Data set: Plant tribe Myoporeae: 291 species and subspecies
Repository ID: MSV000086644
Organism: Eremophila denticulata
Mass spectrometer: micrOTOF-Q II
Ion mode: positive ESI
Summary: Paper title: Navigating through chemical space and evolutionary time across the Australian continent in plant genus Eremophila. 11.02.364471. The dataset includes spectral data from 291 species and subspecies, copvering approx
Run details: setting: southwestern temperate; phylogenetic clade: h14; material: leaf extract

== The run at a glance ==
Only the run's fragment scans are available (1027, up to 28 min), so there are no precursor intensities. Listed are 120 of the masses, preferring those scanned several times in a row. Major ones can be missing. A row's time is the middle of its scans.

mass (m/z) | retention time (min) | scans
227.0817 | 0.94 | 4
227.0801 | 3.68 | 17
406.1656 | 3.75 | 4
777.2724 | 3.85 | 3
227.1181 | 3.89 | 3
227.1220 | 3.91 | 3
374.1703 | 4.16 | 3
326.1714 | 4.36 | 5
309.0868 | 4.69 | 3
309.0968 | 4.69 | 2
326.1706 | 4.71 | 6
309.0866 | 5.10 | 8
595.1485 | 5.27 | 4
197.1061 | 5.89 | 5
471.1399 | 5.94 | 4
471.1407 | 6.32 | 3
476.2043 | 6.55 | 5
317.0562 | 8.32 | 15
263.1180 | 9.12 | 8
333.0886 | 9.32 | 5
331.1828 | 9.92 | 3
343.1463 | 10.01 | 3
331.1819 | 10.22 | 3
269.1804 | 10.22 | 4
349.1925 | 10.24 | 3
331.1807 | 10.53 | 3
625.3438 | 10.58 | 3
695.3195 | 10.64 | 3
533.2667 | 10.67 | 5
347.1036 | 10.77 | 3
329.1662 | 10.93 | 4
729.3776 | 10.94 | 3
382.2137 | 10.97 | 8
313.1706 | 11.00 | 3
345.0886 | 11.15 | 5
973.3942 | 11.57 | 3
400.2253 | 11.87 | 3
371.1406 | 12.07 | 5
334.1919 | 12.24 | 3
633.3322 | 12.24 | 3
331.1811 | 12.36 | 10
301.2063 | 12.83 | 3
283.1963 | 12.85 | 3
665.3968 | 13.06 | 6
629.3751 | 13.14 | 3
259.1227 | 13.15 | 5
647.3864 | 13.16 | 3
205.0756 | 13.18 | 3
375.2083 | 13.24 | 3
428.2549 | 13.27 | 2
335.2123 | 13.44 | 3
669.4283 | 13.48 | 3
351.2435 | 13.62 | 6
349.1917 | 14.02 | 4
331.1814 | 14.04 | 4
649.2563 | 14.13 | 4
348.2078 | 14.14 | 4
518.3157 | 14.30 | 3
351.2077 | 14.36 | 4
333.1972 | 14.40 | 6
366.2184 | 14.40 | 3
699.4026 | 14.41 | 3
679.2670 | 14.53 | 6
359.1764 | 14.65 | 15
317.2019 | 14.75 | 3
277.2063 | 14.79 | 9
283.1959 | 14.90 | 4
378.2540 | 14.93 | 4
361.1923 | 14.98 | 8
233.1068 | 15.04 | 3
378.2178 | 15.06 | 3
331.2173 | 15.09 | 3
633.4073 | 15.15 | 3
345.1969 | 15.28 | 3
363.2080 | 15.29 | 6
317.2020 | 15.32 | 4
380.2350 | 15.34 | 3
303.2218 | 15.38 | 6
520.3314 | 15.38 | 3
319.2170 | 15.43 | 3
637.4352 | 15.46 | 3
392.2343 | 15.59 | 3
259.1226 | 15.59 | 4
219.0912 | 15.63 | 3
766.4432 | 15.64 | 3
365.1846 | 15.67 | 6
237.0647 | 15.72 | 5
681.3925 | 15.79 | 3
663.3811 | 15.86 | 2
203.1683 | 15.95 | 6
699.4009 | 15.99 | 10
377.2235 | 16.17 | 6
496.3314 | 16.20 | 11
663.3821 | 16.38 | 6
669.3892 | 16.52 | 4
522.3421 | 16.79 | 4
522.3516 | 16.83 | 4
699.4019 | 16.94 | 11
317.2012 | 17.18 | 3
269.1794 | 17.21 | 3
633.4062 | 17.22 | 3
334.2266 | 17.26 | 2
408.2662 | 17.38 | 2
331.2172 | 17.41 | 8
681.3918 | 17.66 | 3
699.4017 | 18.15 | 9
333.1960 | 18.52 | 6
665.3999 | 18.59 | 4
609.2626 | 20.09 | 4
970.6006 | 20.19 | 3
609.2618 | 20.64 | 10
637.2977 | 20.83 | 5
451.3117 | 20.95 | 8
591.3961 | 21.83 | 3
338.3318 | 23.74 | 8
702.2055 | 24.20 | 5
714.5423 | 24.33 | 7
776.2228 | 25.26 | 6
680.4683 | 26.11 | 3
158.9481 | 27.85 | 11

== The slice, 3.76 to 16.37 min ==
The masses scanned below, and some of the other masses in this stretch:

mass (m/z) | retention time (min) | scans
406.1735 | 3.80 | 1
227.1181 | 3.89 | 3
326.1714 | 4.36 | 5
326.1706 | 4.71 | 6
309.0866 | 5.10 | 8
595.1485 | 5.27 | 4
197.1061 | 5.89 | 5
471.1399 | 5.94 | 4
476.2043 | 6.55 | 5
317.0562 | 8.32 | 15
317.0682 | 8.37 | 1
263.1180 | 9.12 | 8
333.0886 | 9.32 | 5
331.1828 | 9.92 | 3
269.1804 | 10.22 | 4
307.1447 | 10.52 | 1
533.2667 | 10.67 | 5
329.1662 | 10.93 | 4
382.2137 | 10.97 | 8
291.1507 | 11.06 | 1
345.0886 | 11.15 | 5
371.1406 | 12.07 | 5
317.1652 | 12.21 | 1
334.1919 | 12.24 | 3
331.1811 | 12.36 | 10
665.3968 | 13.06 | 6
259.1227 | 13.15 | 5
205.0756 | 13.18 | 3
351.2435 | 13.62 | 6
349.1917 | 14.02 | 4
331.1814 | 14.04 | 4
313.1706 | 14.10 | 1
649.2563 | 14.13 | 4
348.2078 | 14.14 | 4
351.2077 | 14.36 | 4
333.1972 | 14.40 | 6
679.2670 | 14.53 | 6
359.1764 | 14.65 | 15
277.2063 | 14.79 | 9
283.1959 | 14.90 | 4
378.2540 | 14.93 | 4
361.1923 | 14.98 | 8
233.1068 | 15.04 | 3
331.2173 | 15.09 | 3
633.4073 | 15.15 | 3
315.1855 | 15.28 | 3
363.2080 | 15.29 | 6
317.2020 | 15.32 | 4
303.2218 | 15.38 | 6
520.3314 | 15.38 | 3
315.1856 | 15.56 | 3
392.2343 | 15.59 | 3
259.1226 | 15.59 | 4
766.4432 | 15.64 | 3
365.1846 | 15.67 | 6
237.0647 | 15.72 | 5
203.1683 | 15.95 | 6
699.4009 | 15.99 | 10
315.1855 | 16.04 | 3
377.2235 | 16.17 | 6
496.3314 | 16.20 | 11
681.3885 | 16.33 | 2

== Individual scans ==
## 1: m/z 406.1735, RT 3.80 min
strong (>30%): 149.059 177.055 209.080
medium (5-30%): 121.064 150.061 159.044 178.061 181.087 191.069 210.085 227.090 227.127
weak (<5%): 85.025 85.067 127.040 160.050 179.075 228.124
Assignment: Tentatively Geniposide, COC(=O)C1=COC(OC2OC(CO)C(O)C(O)C2O)C2C(CO)=CCC12 or a related isomer (C17H24O10, [M+NH4]+). (p = 0.53).
Peak assignments:
- 121.064: C8H9O+
- 149.059: C9H9O2+
- 159.044: C10H7O2+
- 177.055: C10H9O3+
- 181.087: C10H13O3+
- 191.069: C11H11O3+
- 209.080: C11H13O4+
- 227.090: C11H15O5+
- 227.127: C12H19O4+

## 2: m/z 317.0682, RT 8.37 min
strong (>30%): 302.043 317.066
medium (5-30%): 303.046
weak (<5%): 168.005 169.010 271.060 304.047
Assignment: Ion formula probably C16H13O7+. (p = 0.80)

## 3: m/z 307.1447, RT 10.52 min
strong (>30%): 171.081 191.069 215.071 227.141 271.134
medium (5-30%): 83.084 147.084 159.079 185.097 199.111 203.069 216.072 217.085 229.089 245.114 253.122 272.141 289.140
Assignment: Likely calcium adduct ion: CaC15H25NO3+. (p = 0.63)

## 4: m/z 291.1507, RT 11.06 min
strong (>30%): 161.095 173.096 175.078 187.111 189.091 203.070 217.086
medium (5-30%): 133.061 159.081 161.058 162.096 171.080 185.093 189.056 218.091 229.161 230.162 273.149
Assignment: Likely calcium adduct ion: CaC12H27O5+. (p = 0.50)

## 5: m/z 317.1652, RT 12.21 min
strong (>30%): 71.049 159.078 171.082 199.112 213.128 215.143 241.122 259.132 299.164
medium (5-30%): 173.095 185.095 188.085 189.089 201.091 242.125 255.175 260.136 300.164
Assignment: Likely calcium adduct ion: CaC14H29O5+. (p = 0.55)

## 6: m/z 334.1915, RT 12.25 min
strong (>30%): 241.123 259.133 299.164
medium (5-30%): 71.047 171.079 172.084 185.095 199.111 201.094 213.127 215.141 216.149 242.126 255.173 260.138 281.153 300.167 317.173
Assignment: Likely calcium adduct ion: CaC15H31N2O2Na+. (p = 0.54)

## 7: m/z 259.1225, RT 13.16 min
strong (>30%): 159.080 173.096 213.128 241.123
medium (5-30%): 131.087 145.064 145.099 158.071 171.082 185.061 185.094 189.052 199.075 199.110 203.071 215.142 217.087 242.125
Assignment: Likely calcium adduct ion: CaC12H22NONa+. (p = 0.67)

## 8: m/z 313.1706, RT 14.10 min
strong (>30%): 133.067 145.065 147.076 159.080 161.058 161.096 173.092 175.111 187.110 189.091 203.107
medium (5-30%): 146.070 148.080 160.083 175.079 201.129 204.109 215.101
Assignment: Likely calcium adduct ion: CaC15H29O4+. (p = 0.53)

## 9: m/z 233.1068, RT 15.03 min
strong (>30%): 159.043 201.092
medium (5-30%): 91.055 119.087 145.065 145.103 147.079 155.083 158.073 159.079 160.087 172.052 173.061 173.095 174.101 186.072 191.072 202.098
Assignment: Likely calcium adduct ion: CaC9H21O4+. (p = 0.60)

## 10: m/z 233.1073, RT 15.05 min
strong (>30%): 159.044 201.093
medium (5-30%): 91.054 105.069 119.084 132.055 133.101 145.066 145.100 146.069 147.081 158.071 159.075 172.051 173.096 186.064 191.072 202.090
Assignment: Likely calcium adduct ion: CaC9H21O4+. (p = 0.60)

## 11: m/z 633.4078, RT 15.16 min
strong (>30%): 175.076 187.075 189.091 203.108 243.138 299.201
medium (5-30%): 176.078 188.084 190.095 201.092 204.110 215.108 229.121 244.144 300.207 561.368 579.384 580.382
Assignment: Ion formula probably C40H57O6+. The call may need more than this one scan. (p = 0.53).
Peak assignments:
- 175.076: C11H11O2+
- 187.075: C12H11O2+
- 189.091: C12H13O2+
- 201.092: C13H13O2+
- 203.108: C13H15O2+
- 215.108: C14H15O2+
- 229.121: C15H17O2+
- 243.138: C16H19O2+
- 299.201: C20H27O2+
- 561.368: C40H49O2+
- 579.384: C40H51O3+ loss of 3 H2O

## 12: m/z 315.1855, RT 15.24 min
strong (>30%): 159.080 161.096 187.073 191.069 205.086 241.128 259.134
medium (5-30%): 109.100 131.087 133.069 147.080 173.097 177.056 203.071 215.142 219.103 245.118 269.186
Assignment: Likely calcium adduct ion: CaC13H32O4Na+. (p = 0.65)

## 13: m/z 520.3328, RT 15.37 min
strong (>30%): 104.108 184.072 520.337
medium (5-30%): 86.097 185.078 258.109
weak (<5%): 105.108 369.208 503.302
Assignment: Tentatively the lipid LPC 18:2 (C26H50NO7P, [M+H]+). (p = 0.66).
Peak assignments:
- 86.097: C5H12N+
- 104.108: C5H14NO+
- 184.072: C5H15NO4P+
- 258.109: C8H21NO6P+
- 520.337: C26H51NO7P+ precursor

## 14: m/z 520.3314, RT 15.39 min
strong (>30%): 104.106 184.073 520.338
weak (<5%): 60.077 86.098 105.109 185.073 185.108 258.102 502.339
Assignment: Tentatively the lipid LPC 18:2 (C26H50NO7P, [M+H]+). (p = 0.66).
Peak assignments:
- 104.106: C5H14NO+
- 184.073: C5H15NO4P+
- 520.338: C26H51NO7P+ precursor

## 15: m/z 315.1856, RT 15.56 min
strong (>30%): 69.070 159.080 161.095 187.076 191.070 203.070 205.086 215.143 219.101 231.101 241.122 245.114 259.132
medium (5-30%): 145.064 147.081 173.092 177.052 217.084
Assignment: Likely calcium adduct ion: CaC15H31O4+. (p = 0.64)

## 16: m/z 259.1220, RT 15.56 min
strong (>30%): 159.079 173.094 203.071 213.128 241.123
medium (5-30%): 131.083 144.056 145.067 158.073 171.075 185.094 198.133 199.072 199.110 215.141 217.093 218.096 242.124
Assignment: Likely calcium adduct ion: CaC12H22NONa+. (p = 0.67)

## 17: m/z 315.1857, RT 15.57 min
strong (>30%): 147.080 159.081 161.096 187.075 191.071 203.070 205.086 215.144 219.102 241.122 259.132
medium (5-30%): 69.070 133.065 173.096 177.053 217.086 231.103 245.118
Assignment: Likely calcium adduct ion: CaC13H32O4Na+. (p = 0.65)

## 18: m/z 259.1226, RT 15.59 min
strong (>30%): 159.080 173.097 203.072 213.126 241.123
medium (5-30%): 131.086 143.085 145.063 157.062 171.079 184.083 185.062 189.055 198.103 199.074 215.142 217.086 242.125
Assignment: Likely calcium adduct ion: CaC12H22NONa+. (p = 0.67)

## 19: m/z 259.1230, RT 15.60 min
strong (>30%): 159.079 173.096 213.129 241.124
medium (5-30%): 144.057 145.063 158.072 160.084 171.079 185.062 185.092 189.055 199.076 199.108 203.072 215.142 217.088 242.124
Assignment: Likely calcium adduct ion: CaC11H23O4+. (p = 0.65)

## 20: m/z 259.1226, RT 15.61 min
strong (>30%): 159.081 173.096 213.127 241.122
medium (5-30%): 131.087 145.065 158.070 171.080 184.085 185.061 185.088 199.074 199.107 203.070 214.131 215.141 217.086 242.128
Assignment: Likely calcium adduct ion: CaC12H22NONa+. (p = 0.67)

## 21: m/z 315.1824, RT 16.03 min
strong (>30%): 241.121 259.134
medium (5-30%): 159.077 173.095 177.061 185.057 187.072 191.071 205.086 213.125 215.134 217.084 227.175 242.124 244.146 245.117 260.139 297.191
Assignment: Likely calcium adduct ion: CaC13H32O4Na+. (p = 0.67)

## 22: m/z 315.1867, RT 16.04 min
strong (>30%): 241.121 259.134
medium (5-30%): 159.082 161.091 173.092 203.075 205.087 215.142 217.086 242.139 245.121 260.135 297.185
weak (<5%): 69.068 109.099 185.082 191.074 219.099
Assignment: Likely calcium adduct ion: CaC16H30NONa+. (p = 0.52)

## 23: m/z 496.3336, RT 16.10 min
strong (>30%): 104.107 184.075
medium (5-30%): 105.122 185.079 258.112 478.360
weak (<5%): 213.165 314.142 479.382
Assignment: Ion formula probably C24H51NO7P+. (p = 0.66).
Peak assignments:
- 104.107: C5H14NO+
- 213.165: C16H21+

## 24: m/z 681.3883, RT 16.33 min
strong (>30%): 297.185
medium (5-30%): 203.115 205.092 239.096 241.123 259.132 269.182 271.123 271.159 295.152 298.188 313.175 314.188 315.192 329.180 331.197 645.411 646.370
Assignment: Ion formula probably C36H57O12+. A better scan would help confirm this. (p = 0.68).
Peak assignments:
- 241.123: C16H17O2+
- 259.132: C16H19O3+
- 295.152: C16H23O5+
- 297.185: C20H25O2+
- 315.192: C20H27O3+
- 329.180: C13H29O9+

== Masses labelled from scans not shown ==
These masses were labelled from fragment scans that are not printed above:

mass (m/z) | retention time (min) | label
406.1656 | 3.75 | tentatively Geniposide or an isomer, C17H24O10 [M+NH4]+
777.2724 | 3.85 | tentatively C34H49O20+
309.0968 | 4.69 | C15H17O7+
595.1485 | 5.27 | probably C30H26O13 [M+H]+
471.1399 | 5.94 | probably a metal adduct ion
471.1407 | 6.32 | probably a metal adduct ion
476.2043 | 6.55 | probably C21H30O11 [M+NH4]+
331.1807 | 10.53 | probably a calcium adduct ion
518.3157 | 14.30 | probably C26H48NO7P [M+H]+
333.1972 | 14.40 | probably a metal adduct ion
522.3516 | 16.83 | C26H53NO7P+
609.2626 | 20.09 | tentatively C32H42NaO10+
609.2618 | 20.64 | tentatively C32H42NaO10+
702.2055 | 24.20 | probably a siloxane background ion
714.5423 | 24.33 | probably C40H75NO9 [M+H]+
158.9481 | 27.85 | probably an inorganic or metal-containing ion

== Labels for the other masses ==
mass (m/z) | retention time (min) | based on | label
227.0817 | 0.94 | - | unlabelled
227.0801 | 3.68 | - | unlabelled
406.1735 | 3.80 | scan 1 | tentatively Geniposide or an isomer, C17H24O10 [M+NH4]+
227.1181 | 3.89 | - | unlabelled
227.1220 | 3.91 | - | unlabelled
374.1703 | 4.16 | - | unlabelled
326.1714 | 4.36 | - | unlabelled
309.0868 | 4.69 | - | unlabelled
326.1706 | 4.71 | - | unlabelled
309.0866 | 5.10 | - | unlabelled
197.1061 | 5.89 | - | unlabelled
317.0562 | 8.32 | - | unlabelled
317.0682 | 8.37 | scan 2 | tentatively C16H13O7+
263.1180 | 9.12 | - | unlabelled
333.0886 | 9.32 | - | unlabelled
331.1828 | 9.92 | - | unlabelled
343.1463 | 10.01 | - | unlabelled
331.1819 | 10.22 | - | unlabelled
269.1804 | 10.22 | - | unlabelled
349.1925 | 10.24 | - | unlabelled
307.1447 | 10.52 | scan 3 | probably a calcium adduct ion
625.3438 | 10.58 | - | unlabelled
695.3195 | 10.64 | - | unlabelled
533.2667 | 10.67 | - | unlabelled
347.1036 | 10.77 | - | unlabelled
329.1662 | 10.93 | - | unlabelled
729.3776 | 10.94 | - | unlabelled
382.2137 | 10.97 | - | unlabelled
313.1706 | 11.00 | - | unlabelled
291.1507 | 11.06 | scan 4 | probably a calcium adduct ion
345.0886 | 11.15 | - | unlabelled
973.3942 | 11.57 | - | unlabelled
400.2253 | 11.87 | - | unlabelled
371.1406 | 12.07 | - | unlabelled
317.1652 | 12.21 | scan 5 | probably a calcium adduct ion
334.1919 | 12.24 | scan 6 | probably a calcium adduct ion
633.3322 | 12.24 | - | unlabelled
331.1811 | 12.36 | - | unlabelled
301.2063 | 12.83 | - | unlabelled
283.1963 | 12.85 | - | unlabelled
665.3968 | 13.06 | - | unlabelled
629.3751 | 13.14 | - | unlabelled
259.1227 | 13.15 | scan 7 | probably a calcium adduct ion
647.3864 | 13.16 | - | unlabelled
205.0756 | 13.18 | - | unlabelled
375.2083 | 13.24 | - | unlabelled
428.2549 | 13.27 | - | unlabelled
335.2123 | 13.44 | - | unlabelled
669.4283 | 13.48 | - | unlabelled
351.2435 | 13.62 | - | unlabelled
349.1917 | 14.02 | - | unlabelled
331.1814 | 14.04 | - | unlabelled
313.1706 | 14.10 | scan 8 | probably a calcium adduct ion
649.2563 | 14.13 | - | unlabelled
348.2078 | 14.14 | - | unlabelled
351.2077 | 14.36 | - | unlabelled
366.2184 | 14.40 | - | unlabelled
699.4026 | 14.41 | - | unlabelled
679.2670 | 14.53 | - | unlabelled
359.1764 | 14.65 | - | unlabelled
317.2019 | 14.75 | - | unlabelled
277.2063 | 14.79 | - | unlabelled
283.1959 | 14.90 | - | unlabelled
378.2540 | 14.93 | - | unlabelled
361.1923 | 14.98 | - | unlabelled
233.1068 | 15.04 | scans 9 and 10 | probably a calcium adduct ion
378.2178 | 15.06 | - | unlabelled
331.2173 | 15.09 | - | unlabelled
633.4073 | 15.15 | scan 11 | tentatively C40H57O6+
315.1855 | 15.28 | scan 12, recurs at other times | probably a calcium adduct ion (perhaps background, or a peak's tail)
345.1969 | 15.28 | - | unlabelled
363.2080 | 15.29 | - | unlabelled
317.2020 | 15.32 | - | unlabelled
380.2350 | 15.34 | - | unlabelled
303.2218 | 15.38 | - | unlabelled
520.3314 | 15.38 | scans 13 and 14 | tentatively LPC 18:2, C26H50NO7P [M+H]+
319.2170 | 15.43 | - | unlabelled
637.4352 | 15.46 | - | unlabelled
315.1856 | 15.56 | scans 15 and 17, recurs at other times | probably a calcium adduct ion (perhaps background, or a peak's tail)
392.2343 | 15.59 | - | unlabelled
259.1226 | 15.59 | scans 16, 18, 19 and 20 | probably a calcium adduct ion
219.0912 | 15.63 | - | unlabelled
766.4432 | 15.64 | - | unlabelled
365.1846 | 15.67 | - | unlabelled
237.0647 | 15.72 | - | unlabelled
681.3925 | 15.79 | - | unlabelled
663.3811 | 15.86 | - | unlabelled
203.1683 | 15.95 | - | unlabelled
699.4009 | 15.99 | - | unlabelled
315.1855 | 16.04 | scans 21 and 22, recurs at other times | probably a calcium adduct ion (perhaps background, or a peak's tail)
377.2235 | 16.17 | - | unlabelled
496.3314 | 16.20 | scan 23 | tentatively C24H51NO7P+
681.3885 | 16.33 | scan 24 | tentatively C36H57O12+
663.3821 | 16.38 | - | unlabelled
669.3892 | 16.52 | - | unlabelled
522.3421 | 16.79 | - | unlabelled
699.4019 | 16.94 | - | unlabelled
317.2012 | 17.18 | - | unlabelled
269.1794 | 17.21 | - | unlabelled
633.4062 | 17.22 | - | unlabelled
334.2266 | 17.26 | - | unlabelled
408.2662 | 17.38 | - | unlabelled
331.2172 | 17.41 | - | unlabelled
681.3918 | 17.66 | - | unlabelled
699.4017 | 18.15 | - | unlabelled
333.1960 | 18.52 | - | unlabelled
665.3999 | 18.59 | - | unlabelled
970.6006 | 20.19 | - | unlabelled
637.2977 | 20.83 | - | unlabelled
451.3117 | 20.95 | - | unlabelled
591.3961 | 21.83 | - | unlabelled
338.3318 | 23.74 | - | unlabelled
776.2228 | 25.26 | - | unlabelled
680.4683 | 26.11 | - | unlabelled